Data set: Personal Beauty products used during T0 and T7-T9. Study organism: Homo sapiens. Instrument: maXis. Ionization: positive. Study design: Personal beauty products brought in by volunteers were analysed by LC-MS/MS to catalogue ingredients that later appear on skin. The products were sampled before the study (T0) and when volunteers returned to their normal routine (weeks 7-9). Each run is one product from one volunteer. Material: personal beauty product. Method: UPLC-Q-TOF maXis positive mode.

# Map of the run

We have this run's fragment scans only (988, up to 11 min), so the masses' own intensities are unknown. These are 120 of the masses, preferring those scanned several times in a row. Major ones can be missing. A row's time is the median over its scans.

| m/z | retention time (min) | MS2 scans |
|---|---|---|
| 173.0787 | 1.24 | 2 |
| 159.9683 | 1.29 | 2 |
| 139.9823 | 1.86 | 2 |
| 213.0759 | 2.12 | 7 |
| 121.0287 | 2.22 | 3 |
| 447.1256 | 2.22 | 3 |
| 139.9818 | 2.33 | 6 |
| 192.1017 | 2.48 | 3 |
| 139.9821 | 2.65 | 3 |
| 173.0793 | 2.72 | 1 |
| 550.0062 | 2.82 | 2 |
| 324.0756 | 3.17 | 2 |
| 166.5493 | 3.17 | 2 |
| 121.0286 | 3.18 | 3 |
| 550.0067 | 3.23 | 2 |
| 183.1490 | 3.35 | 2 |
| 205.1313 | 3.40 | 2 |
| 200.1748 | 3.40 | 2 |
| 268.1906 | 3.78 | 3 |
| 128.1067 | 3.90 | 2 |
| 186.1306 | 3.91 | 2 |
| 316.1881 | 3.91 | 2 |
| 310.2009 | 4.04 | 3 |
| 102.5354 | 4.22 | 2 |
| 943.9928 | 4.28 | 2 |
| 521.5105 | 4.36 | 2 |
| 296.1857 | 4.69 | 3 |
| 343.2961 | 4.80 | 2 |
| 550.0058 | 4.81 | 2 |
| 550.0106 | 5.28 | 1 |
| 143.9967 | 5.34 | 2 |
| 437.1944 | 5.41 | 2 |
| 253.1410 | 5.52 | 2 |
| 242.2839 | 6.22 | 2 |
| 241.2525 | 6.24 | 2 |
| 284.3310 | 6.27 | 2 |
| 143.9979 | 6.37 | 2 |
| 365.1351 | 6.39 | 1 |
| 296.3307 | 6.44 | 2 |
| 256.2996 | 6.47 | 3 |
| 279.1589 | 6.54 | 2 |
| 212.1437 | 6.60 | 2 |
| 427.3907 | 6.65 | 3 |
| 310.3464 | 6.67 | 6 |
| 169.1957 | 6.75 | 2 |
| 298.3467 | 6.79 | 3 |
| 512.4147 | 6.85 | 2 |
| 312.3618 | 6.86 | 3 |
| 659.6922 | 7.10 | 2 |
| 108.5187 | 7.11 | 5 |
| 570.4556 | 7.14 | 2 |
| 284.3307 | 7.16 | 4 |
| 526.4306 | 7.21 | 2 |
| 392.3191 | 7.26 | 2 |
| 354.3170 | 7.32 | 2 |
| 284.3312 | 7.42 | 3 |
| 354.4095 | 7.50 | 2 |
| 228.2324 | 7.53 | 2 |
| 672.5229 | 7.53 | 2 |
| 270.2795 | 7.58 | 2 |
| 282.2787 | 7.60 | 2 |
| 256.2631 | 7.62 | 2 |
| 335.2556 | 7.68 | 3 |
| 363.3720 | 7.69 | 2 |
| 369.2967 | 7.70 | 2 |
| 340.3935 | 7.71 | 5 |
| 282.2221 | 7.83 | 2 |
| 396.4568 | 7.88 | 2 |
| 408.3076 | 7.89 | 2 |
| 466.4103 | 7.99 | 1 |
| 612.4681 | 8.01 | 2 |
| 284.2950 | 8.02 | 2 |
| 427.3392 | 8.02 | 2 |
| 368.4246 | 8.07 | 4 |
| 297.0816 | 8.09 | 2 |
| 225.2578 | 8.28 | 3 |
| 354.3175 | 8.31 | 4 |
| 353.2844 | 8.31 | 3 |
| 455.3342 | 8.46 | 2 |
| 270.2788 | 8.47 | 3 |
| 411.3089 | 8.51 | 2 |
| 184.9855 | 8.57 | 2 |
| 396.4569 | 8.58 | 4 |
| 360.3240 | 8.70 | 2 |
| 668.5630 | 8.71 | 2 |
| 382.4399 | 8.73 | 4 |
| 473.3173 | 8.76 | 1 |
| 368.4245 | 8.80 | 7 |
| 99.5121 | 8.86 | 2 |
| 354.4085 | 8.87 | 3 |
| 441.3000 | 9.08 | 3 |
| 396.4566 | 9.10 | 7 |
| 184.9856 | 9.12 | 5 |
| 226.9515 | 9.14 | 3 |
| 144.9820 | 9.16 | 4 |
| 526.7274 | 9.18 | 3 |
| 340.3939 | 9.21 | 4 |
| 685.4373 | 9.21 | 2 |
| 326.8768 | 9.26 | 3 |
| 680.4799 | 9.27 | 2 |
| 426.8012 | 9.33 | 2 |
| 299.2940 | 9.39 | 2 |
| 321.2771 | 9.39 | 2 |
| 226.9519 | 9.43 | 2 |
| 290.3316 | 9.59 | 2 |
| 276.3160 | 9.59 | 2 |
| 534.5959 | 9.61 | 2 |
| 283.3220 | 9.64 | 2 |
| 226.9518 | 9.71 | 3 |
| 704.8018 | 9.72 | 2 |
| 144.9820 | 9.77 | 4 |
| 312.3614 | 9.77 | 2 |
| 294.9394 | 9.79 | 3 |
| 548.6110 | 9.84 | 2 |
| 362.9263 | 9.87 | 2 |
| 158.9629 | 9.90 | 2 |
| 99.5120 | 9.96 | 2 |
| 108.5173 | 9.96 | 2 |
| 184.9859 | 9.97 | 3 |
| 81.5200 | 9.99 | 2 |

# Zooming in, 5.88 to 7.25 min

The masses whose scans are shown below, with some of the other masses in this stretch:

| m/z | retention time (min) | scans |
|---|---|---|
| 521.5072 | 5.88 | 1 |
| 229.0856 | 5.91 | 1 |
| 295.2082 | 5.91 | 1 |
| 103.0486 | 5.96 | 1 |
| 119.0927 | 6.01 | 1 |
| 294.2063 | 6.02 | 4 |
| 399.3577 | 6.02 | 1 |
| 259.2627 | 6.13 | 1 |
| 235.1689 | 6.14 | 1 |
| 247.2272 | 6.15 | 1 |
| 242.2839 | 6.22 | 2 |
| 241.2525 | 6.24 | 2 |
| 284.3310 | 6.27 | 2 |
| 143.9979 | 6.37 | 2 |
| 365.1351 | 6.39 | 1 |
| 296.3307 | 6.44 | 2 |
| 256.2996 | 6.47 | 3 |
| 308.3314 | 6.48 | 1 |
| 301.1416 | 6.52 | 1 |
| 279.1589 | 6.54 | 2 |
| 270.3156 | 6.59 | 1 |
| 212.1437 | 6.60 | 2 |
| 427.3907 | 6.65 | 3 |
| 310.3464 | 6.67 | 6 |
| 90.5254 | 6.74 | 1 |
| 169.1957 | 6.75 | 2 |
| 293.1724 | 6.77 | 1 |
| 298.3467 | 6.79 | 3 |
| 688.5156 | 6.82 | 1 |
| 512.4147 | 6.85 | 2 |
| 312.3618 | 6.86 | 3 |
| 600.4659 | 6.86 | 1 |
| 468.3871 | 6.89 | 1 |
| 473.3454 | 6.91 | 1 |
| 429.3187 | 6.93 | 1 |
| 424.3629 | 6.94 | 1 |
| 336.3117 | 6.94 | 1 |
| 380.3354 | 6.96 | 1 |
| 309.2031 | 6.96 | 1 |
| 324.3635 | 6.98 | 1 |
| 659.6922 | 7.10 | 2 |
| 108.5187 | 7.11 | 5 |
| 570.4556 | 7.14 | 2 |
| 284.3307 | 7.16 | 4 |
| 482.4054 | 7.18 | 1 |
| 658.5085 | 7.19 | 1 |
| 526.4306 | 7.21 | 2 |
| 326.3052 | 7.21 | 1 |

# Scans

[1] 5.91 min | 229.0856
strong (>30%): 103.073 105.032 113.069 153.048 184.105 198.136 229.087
Ion formula C14H13O3+; adduct and structure open. This scan alone may not settle the call. Much of the strong signal is not assigned to this ion.

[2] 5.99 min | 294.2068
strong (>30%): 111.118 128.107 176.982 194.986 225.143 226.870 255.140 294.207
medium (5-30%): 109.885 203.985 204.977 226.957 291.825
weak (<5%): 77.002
Ion formula probably C17H28NO3+. Much of the strong signal is not assigned to this ion.

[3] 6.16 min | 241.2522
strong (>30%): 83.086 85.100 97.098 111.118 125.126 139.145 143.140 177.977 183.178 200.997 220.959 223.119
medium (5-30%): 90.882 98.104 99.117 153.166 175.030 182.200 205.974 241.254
Ion formula probably C16H33O+. Much of the strong signal is not assigned to this ion.

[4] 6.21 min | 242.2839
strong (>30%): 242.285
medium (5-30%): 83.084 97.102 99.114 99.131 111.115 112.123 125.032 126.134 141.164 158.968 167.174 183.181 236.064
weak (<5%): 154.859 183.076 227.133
Ion formula probably C16H36N+.

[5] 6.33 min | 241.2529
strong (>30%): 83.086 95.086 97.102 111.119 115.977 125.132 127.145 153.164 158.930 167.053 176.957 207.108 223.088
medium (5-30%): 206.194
Ion formula probably C16H33O+.

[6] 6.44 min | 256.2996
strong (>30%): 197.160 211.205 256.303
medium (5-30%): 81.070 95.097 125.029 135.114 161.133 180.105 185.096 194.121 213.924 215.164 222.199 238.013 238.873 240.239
Not annotated.

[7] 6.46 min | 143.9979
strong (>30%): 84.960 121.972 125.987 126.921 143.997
Likely inorganic or metal-containing ion. This scan alone may not settle the call. (p = 0.64)

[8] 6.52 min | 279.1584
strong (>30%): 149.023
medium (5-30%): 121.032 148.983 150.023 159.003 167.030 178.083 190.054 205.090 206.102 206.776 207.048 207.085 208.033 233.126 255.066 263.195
Ion C16H23O4+, likely [M+H]+ of C16H22O4; structure open. Much of the strong signal is not assigned to this ion.

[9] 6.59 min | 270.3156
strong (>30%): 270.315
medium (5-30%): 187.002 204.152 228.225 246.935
Ion formula probably C18H40N+.

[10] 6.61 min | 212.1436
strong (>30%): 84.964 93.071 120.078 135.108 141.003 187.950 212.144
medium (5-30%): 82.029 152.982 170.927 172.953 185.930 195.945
Ion formula probably C15H18N+. This scan alone may not settle the call. Much of the strong signal is not assigned to this ion.

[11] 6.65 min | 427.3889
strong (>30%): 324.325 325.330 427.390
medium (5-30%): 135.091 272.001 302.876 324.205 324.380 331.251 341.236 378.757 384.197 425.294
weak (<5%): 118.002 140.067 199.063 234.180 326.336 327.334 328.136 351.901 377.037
Tentatively carboxymethyl-dimethyl-[3-(octadecanoylamino)propyl]azanium, CCCCCCCCCCCCCCCCCC(=O)NCCC[N+](C)(C)CC(=O)[O-] or a related isomer (C25H50N2O3, [M+H]+). This scan alone may not settle the call. (p = 0.63).
Annotated peaks:
  135.091 = C8H11N2+
  324.325 = C21H42NO+
  427.390 = C25H51N2O3+ precursor

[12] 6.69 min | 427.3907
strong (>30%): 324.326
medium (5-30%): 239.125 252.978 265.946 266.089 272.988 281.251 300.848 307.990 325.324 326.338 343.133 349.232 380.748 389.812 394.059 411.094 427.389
Ion formula C25H51N2O3+; adduct and structure open. This scan alone may not settle the call. Much of the strong signal is not assigned to this ion.

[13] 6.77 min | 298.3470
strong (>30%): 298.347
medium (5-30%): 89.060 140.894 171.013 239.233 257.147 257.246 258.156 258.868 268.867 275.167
Ion formula probably C20H44N+.

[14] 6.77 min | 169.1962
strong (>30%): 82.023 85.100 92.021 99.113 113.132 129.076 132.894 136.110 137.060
Ion formula C12H25+; adduct and structure open. This scan alone may not settle the call. Much of the strong signal is not assigned to this ion.

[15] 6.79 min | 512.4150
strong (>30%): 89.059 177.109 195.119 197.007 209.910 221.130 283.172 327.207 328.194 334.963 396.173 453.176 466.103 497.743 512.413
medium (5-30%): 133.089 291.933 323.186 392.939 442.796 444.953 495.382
Ion formula C26H58NO8+; adduct and structure open. This scan alone may not settle the call. Much of the strong signal is not assigned to this ion.

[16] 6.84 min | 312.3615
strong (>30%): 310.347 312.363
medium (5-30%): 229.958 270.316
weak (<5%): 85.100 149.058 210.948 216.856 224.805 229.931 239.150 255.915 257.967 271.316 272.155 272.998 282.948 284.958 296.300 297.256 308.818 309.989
Formula candidates: C21H46N+, score 0.09.

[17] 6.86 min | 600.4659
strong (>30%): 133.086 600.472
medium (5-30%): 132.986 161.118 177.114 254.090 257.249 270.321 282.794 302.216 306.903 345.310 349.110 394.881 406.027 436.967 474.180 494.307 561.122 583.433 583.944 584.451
Ion formula probably C30H66NO10+.

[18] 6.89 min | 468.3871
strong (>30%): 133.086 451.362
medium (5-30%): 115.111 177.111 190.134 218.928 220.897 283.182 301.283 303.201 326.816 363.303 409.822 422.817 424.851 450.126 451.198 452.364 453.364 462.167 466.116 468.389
Ion formula probably C24H54NO7+. This scan alone may not settle the call. Much of the strong signal is not assigned to this ion.

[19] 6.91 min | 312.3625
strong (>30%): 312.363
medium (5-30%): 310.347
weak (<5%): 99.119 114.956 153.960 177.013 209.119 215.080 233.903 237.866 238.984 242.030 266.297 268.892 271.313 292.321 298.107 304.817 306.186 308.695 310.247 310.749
Ion formula probably C21H46N+.

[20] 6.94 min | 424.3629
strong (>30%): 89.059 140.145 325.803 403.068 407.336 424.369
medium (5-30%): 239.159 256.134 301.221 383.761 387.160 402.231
Ion formula C22H50NO6+; adduct and structure open. This scan alone may not settle the call.

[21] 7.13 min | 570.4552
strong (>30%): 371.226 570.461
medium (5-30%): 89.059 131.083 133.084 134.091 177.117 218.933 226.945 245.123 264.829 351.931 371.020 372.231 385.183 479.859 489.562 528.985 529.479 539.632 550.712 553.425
Losses from the precursor: NH3 to 553.425.

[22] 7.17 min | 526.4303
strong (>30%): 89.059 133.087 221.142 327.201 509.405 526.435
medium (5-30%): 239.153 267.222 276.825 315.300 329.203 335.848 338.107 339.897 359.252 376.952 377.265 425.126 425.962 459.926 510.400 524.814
Ion formula probably C27H60NO8+. This scan alone may not settle the call.

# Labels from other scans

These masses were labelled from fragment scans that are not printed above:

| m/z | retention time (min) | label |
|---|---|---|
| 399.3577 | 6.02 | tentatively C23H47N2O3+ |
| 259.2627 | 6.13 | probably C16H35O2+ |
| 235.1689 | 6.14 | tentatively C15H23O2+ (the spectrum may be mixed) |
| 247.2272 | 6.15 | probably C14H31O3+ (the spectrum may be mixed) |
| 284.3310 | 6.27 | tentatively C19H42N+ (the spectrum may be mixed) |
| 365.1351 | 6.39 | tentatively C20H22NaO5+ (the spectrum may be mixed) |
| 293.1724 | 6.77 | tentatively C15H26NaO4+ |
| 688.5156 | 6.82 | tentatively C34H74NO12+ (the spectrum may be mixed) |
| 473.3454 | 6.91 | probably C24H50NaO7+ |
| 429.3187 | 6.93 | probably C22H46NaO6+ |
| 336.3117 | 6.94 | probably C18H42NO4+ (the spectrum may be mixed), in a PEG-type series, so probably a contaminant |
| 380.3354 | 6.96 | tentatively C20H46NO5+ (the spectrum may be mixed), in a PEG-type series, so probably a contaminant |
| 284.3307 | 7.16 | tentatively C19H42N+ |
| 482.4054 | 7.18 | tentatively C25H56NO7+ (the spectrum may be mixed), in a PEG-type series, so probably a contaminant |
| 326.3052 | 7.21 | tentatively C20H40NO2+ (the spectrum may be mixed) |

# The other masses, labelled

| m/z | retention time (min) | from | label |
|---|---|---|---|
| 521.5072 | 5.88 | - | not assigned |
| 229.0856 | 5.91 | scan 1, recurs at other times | probably C14H13O3+ (the spectrum may be mixed) (perhaps background, or a peak's tail) |
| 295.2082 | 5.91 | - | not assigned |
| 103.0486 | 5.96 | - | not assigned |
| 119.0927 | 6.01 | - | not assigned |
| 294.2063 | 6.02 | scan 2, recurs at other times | tentatively C17H28NO3+ (the spectrum may be mixed) (perhaps background, or a peak's tail) |
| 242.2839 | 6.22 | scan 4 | tentatively C16H36N+ |
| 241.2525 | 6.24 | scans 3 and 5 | tentatively C16H33O+ (the spectrum may be mixed) |
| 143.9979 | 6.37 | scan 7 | probably an inorganic or metal-containing ion |
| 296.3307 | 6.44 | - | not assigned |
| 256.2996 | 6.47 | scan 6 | not assigned |
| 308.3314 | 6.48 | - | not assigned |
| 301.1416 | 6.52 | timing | probably [M+Na]+ of the molecule that gives 279.1589 (C16H22O4) |
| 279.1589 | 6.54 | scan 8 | probably C16H22O4 [M+H]+ (the spectrum may be mixed) |
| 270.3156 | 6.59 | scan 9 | tentatively C18H40N+ |
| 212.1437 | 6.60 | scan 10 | tentatively C15H18N+ (the spectrum may be mixed) |
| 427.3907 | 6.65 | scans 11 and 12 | tentatively carboxymethyl-dimethyl-[3-(octadecanoylamino)propyl]azanium or an isomer, C25H50N2O3 [M+H]+, usually a lab contaminant |
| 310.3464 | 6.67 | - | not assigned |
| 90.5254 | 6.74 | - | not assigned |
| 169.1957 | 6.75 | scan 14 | probably C12H25+ (the spectrum may be mixed) |
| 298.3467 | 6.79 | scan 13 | tentatively C20H44N+ |
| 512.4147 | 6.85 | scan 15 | probably C26H58NO8+ (the spectrum may be mixed), in a PEG-type series, so probably a contaminant |
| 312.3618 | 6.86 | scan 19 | tentatively C21H46N+ |
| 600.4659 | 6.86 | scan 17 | tentatively C30H66NO10+ |
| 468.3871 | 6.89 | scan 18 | tentatively C24H54NO7+ (the spectrum may be mixed), in a PEG-type series, so probably a contaminant |
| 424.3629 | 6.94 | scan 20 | probably C22H50NO6+, in a PEG-type series, so probably a contaminant |
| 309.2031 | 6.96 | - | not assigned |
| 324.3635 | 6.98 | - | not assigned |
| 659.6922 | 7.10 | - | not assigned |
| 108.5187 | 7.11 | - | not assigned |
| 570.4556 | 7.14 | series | probably an ethoxylated polymer, in a series with steps of C2H4O |
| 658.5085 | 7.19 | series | probably an ethoxylated polymer, in a series with steps of C2H4O |
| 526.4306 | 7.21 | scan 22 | tentatively C27H60NO8+, in a PEG-type series, so probably a contaminant |

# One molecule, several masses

- At 6.54 min, 2 masses probably come from one molecule, C16H22O4: 279.1589 [M+H]+ and 301.1416 [M+Na]+.